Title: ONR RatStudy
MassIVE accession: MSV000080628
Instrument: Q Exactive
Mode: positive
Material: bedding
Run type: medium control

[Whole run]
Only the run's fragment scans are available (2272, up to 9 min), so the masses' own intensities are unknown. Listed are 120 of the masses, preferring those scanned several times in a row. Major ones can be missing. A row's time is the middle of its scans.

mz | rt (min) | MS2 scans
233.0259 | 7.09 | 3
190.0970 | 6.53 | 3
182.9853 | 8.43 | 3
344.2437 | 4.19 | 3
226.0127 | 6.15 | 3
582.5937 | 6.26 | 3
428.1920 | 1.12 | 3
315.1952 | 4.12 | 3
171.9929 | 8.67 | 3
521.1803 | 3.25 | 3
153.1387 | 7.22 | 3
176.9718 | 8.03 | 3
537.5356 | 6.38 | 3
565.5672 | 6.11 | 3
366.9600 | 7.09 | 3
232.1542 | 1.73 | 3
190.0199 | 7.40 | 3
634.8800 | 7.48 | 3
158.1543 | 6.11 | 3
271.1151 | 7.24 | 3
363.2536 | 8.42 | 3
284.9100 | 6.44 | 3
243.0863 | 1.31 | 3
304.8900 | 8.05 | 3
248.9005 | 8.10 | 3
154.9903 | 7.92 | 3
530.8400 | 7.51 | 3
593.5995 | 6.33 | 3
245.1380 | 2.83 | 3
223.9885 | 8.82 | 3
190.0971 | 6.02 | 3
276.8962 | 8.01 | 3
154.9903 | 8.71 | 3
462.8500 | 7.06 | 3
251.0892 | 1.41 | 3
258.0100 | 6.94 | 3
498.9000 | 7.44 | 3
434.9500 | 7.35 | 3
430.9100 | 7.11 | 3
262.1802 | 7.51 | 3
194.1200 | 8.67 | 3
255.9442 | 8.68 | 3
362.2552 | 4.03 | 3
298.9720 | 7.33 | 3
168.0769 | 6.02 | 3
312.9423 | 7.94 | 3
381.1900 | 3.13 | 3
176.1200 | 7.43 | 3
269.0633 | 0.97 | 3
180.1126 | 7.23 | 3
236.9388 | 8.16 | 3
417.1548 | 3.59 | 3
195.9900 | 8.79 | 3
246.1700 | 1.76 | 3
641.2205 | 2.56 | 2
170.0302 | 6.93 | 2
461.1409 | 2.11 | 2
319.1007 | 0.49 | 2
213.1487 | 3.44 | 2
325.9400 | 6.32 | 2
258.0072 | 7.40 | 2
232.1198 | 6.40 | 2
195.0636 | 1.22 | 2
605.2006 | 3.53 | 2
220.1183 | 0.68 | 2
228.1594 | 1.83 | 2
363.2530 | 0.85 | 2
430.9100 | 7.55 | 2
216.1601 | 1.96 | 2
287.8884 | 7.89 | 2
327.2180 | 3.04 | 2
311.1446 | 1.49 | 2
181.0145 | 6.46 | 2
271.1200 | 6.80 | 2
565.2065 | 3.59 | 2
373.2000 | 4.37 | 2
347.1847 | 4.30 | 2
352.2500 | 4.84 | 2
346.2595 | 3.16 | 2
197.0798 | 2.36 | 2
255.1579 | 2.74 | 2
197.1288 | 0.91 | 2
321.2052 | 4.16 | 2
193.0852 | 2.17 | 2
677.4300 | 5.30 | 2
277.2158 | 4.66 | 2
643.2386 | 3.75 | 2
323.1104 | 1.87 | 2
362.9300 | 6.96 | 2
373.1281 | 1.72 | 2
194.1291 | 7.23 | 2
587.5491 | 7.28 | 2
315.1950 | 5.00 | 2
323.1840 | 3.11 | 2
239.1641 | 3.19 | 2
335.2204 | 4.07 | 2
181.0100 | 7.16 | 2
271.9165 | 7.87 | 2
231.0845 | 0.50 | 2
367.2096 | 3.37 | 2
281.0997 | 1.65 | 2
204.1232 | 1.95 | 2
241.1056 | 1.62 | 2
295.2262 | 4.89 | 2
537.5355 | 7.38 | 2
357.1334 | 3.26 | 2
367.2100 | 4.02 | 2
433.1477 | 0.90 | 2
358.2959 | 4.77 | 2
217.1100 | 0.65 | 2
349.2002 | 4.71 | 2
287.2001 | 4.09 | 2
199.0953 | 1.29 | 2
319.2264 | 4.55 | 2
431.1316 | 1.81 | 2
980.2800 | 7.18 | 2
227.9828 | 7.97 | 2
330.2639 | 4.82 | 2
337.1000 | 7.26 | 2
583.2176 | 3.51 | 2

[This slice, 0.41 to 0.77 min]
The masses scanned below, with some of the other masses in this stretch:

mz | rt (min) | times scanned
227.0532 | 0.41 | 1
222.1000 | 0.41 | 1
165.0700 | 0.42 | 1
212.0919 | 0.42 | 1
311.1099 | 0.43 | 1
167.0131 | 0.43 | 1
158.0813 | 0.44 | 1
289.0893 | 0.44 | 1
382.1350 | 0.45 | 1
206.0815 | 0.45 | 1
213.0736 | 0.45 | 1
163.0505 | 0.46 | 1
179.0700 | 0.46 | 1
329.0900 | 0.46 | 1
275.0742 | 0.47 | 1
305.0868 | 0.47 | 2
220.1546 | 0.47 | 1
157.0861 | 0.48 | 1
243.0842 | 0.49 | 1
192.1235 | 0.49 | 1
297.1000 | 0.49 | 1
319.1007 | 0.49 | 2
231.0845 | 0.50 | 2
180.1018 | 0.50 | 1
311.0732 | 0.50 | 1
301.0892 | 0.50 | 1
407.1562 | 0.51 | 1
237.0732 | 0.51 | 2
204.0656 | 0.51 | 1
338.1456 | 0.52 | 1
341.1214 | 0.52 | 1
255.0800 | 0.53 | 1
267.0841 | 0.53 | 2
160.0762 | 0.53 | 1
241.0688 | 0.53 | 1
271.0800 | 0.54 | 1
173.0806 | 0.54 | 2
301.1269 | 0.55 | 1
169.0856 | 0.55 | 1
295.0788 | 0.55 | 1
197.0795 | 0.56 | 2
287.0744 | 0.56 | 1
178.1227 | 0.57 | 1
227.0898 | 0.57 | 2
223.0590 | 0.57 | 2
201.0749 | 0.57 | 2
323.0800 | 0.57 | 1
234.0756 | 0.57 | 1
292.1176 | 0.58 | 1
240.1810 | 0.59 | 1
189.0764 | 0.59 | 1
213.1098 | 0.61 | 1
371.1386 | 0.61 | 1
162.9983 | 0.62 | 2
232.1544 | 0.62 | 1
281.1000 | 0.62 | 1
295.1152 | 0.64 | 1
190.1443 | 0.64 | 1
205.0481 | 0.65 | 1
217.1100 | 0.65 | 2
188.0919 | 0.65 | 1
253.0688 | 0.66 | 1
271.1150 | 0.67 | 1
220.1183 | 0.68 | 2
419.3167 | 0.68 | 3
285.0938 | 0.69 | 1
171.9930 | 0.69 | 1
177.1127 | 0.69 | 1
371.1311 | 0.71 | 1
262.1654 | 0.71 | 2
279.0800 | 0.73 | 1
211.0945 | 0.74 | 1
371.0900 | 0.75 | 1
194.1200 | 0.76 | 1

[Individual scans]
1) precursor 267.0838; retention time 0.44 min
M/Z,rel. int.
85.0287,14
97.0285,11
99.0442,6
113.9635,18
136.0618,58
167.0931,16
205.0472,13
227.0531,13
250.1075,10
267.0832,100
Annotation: Low-mass fragments fit 85.0287 C4H5O2+.

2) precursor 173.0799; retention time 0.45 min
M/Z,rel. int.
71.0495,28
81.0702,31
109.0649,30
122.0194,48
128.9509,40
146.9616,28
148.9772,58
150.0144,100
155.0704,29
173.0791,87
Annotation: Losses from the precursor: H2O to 155.0704, CH2O2 + H2O to 109.0649. Low-mass fragments fit 81.0702 C6H9+, 71.0495 C4H7O+.

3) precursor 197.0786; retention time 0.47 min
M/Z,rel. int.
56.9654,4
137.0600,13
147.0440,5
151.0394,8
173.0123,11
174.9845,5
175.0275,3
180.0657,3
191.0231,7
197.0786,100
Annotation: Ion formula C8H14NaO4+; adduct and structure open. Another ion of the same compound would help confirm this.

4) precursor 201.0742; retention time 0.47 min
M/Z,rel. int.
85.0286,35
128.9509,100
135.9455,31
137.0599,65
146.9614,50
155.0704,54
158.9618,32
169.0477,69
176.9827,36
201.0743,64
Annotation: Losses from the precursor: CH4O to 169.0477. Low-mass fragments fit 85.0286 C4H5O2+.

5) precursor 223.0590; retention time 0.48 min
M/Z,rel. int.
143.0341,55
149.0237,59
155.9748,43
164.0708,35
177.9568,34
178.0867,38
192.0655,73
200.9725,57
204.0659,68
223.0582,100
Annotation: No annotation.

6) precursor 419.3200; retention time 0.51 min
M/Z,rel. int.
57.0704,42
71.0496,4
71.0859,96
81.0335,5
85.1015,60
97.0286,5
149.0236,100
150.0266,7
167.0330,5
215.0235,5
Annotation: Low-mass fragments fit 85.1015 C6H13+, 71.0859 C5H11+, 57.0704 C4H9+. Candidate ion formulas, none certain: C23H47O4S+, score 0.15.

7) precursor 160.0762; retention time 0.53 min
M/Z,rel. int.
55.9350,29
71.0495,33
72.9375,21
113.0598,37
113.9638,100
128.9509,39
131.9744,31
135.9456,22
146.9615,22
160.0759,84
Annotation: Ion formula probably C10H10NO+. Much of the strong signal is not assigned to this ion.

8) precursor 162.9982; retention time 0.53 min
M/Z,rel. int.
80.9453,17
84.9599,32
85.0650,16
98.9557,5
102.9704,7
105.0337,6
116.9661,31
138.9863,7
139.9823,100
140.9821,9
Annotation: Likely inorganic or metal-containing ion. (p = 0.80)

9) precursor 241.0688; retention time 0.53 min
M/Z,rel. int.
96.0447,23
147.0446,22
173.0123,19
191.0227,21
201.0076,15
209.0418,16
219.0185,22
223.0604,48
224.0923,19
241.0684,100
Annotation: Ion formula probably C9H14NaO6+. A better scan would help confirm this.

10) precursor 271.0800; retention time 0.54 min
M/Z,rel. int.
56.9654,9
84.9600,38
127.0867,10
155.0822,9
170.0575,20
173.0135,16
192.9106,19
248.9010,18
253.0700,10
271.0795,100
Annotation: Losses from the precursor: H2O to 253.0700.

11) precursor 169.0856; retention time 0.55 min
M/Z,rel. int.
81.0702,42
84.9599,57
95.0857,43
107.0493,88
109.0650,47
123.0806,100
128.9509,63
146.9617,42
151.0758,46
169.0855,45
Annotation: C9H13O3+; most likely C9H12O3 as [M+H]+. No structure assigned. (p = 0.72).
Peak formulas, by exact mass: 169.0855 = C9H13O3+ precursor; 151.0758 = C9H11O2+; 123.0806 = C8H11O+; 109.0650 = C7H9O+; 107.0493 = C7H7O+; 95.0857 = C7H11+; 81.0702 = C6H9+

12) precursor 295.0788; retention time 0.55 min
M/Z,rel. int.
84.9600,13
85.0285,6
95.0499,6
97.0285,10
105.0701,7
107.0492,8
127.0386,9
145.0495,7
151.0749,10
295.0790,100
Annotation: Ion formula probably C12H16NaO7+. Another ion of the same compound would help confirm this. (p = 0.86).
Peak formulas, by exact mass: 295.0790 = C12H16NaO7+ precursor; 151.0749 = C9H11O2+; 145.0495 = C6H9O4+; 127.0386 = C6H7O3+; 107.0492 = C7H7O+; 105.0701 = C8H9+; 97.0285 = C5H5O2+; 95.0499 = C6H7O+; 85.0285 = C4H5O2+

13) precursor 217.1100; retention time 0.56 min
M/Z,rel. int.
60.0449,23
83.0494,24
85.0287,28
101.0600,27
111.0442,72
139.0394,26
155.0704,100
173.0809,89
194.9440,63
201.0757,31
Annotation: Low-mass fragments fit 60.0449 C2H6NO+.

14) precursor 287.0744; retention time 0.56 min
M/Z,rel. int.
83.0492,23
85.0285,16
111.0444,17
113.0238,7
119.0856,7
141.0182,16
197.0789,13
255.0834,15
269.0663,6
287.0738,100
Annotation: Low-mass fragments fit 119.0856 C9H11+, 113.0238 C5H5O3+, 85.0285 C4H5O2+.

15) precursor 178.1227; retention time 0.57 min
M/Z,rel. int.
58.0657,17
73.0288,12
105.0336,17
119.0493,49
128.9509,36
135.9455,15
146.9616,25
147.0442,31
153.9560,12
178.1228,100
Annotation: Tentatively trimethyl(phenacyl)azanium, C[N+](C)(C)CC(=O)c1ccccc1 (C11H16NO, [M]+).

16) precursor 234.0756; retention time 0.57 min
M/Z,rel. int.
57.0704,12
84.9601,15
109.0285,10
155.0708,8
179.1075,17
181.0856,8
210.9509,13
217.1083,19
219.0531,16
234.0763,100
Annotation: Low-mass fragments fit 155.0708 C8H11O3+, 57.0704 C4H9+.

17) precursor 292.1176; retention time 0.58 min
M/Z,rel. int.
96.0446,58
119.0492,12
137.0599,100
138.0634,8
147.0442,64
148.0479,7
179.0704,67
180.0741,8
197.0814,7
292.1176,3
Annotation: Ion formula probably C15H18NO5+. (p = 0.57).
Peak formulas, by exact mass: 292.1176 = C15H18NO5+ precursor; 197.0814 = C10H13O4+; 179.0704 = C10H11O3+; 147.0442 = C9H7O2+; 137.0599 = C8H9O2+; 119.0492 = C8H7O+; 96.0446 = C5H6NO+

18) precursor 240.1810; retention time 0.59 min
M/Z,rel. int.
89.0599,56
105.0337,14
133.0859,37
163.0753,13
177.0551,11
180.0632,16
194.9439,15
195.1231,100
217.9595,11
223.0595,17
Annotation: Tentatively 3,6,9,12-Tetraoxatetradecan-1-ol, CCOCCOCCOCCOCCO (C10H22O5, [M+NH4]+). (p = 0.55). Likely class: Organooxygen compounds. A better scan would help confirm this.
Possible structures for C10H22O5 [M+NH4]+ (probability): 3,6,9,12-Tetraoxatetradecan-1-ol, CCOCCOCCOCCOCCO: 55%; something else: 45%
Peak formulas, by exact mass: 195.1231 = C8H19O5+; 89.0599 = C4H9O2+

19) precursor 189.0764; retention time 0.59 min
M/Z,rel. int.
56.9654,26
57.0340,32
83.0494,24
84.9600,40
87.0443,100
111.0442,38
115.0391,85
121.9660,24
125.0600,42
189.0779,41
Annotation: Losses from the precursor: CH2O2 + H2O to 125.0600, C5H8O4 to 57.0340. Low-mass fragments fit 115.0391 C5H7O3+, 87.0443 C4H7O2+, 57.0340 C3H5O+.

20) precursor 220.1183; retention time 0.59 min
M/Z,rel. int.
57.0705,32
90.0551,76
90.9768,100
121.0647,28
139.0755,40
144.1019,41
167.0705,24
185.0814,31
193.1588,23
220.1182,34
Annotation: Ion formula probably C9H18NO5+. (p = 0.83).
Peak formulas, by exact mass: 220.1182 = C9H18NO5+ precursor; 185.0814 = C9H13O4+; 167.0705 = C9H11O3+; 144.1019 = C7H14NO2+; 139.0755 = C8H11O2+; 121.0647 = C8H9O+; 90.0551 = C3H8NO2+; 57.0705 = C4H9+

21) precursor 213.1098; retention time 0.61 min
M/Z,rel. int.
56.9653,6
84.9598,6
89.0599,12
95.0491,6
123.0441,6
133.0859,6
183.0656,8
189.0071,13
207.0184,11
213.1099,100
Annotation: Ion formula probably C9H18NaO4+. The call may need more than this one scan.

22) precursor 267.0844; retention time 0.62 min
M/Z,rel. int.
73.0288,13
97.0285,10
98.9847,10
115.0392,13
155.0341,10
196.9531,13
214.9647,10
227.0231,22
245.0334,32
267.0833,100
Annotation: Low-mass fragments fit 115.0392 C5H7O3+, 73.0288 C3H5O2+.

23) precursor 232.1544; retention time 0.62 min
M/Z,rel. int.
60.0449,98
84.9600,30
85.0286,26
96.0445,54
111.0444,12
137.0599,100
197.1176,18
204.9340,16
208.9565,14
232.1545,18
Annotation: Ion formula C11H22NO4+; adduct and structure open. (p = 0.96).
Peak formulas, by exact mass: 232.1545 = C11H22NO4+ precursor; 197.1176 = C11H17O3+; 137.0599 = C8H9O2+; 111.0444 = C6H7O2+; 96.0445 = C5H6NO+; 85.0286 = C4H5O2+; 60.0449 = C2H6NO+

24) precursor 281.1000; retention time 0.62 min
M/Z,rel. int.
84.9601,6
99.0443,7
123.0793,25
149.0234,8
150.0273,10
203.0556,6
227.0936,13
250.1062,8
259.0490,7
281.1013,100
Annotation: No confident match or formula.

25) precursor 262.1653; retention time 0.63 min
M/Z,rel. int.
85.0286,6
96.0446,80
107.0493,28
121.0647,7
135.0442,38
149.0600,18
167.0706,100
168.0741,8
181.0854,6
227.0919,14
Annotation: Ion formula probably C12H24NO5+. The call may need more than this one scan. (p = 0.65).
Peak formulas, by exact mass: 181.0854 = C10H13O3+; 167.0706 = C9H11O3+; 149.0600 = C9H9O2+; 135.0442 = C8H7O2+; 121.0647 = C8H9O+; 107.0493 = C7H7O+; 85.0286 = C4H5O2+

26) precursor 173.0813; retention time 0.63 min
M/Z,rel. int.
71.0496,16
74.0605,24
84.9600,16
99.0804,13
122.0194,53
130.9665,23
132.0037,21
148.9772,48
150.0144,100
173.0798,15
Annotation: Ion formula probably C8H13O4+. A better scan would help confirm this. Much of the strong signal is not assigned to this ion.

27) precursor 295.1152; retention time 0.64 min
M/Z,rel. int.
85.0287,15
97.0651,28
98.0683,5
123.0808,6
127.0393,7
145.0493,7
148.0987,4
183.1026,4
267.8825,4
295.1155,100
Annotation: Low-mass fragments fit 123.0808 C8H11O+, 85.0287 C4H5O2+.

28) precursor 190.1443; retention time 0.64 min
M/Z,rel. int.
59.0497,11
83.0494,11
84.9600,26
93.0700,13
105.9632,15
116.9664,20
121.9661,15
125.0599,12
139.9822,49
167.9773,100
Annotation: Ion formula probably C9H20NO3+. Much of the strong signal is not assigned to this ion.

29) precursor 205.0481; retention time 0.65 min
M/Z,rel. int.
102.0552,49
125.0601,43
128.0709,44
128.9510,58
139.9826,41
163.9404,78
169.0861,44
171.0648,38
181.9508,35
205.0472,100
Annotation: Low-mass fragments fit 125.0601 C7H9O2+, 102.0552 C4H8NO2+.

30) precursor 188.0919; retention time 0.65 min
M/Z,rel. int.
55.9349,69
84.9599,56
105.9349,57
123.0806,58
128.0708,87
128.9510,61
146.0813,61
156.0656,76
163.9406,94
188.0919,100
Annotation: Ion formula probably C8H14NO4+. (p = 0.59).
Peak formulas, by exact mass: 188.0919 = C8H14NO4+ precursor; 156.0656 = C7H10NO3+; 146.0813 = C6H12NO3+; 128.0708 = C6H10NO2+

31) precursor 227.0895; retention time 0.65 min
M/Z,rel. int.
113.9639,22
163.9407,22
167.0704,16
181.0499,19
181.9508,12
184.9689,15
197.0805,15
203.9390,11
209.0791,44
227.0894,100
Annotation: Ion formula probably C9H16NaO5+. The call may need more than this one scan.

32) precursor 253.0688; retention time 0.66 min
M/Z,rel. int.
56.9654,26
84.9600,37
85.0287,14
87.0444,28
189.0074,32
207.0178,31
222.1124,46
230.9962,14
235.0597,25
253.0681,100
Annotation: Ion formula probably C10H14NaO6+. A better scan would help confirm this.

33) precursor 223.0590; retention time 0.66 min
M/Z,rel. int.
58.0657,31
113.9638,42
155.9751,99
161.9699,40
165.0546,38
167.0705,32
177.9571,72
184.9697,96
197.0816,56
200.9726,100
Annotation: Ion formula probably C11H11O5+. A better scan would help confirm this. Much of the strong signal is not assigned to this ion.

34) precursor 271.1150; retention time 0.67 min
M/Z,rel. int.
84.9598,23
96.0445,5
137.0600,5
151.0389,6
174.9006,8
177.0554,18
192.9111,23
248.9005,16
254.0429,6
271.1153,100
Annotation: Not annotated.

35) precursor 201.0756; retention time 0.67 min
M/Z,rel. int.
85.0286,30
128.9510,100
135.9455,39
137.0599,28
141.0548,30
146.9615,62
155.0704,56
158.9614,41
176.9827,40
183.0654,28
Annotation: Ion formula probably C9H13O5+. The call may need more than this one scan. Much of the strong signal is not assigned to this ion.

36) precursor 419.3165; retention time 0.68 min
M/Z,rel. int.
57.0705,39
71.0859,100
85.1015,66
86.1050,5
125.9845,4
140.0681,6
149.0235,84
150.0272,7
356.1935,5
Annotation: C26H43O4+; most likely C26H42O4 as [M+H]+. No structure assigned. (p = 0.98). Likely class: Benzene and substituted derivatives.
Peak formulas, by exact mass: 149.0235 = C8H5O3+; 85.1015 = C6H13+; 71.0859 = C5H11+; 57.0705 = C4H9+

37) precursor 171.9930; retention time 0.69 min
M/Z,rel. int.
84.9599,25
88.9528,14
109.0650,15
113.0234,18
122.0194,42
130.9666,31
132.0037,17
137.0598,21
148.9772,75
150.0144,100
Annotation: Likely inorganic or metal-containing ion. A better scan would help confirm this. (p = 0.78)

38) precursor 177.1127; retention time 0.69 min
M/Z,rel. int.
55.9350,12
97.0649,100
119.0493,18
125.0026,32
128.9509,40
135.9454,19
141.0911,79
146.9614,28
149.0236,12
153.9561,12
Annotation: C8H17O4+; most likely C8H16O4 as [M+H]+. No structure assigned. (p = 0.91).
Possible structures for C8H16O4 [M+H]+ (probability): CC(O)C1(O)CCC(O)OC1C (in silico): 18%; 2,3-Dihydropyrenophorolic acid, CC(O)CCC(O)CCC(=O)O: 4%; something else: 78%
Peak formulas, by exact mass: 141.0911 = C8H13O2+; 97.0649 = C6H9O+

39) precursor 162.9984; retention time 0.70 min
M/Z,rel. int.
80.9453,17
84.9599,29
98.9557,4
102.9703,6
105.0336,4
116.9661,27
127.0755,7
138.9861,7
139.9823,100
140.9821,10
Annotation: Likely inorganic or metal-containing ion. (p = 0.80)

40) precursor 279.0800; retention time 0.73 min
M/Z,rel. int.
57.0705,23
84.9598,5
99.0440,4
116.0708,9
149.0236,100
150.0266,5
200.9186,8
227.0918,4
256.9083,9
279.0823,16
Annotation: C13H15N2O3S+; most likely C13H14N2O3S as [M+H]+. No structure assigned. (p = 0.81).
Peak formulas, by exact mass: 279.0823 = C13H15N2O3S+ precursor; 149.0236 = C8H5O3+; 116.0708 = C5H10NO2+; 99.0440 = C5H7O2+; 57.0705 = C4H9+

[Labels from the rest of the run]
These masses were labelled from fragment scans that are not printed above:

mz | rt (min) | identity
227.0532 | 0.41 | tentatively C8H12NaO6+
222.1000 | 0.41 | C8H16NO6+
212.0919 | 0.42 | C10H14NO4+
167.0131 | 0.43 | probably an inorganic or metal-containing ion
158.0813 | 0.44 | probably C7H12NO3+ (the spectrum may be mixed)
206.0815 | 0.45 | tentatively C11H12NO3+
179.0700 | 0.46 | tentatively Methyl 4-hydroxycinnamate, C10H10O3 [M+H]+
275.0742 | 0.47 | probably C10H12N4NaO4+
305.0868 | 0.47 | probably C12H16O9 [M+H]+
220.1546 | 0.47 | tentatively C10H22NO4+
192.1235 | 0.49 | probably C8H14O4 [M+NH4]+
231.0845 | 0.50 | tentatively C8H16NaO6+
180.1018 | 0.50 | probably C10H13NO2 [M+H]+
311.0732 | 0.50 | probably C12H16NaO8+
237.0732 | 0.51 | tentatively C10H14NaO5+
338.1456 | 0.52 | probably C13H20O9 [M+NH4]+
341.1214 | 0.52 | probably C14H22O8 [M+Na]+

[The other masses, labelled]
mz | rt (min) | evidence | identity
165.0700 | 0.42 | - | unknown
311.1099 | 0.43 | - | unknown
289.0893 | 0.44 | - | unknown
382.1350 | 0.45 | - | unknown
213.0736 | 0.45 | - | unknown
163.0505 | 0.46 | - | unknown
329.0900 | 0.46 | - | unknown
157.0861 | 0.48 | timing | probably [M+H-H2O]+ of the molecule that gives 192.1235 (C8H14O4)
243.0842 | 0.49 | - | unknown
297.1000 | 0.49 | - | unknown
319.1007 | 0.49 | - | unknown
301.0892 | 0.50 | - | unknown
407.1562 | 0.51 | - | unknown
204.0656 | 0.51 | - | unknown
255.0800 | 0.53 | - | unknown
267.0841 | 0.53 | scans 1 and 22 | unknown
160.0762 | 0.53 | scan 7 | tentatively C10H10NO+ (the spectrum may be mixed)
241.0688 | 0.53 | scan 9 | tentatively C9H14NaO6+
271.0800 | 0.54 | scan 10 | unknown
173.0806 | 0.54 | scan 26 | tentatively C8H13O4+ (the spectrum may be mixed)
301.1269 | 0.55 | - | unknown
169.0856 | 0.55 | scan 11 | probably C9H12O3 [M+H]+
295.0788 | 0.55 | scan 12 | tentatively C12H16NaO7+
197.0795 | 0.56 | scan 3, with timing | probably [M+Na]+ of the molecule that gives 192.1235 (C8H14O4)
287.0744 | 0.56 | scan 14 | unknown
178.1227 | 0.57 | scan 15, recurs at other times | tentatively trimethyl(phenacyl)azanium, C11H16NO [M]+ (perhaps background, or a peak's tail)
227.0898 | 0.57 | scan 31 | tentatively C9H16NaO5+
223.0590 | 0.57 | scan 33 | tentatively C11H11O5+ (the spectrum may be mixed)
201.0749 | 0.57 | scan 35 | tentatively C9H13O5+ (the spectrum may be mixed)
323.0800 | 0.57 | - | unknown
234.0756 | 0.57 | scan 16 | unknown
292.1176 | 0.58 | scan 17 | tentatively C15H18NO5+
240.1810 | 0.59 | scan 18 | tentatively 3,6,9,12-Tetraoxatetradecan-1-ol, C10H22O5 [M+NH4]+, usually a lab contaminant
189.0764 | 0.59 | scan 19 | unknown
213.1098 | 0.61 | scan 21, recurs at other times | tentatively C9H18NaO4+ (perhaps background, or a peak's tail)
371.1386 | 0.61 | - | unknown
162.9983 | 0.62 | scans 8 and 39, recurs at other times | probably an inorganic or metal-containing ion (perhaps background, or a peak's tail)
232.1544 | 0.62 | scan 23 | C11H22NO4+
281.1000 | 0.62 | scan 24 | unknown
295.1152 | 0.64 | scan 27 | unknown
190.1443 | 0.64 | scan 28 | tentatively C9H20NO3+ (the spectrum may be mixed)
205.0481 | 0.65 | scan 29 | unknown
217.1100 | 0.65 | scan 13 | unknown
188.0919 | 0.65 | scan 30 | tentatively C8H14NO4+
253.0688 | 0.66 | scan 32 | tentatively C10H14NaO6+
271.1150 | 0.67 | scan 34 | unknown
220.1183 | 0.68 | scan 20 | tentatively C9H18NO5+
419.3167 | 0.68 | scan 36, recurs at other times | probably C26H42O4 [M+H]+ (perhaps background, or a peak's tail)
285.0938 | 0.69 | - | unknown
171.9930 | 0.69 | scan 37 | probably an inorganic or metal-containing ion
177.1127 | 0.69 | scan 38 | probably C8H16O4 [M+H]+
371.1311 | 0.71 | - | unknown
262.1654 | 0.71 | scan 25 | tentatively C12H24NO5+
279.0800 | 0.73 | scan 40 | probably C13H14N2O3S [M+H]+
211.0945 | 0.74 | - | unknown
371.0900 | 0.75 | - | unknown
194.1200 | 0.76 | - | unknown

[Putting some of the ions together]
- At 0.49 min, 3 masses probably come from one molecule, C8H14O4: 192.1235 [M+NH4]+, 197.0795 [M+Na]+ and 157.0861 [M+H-H2O]+.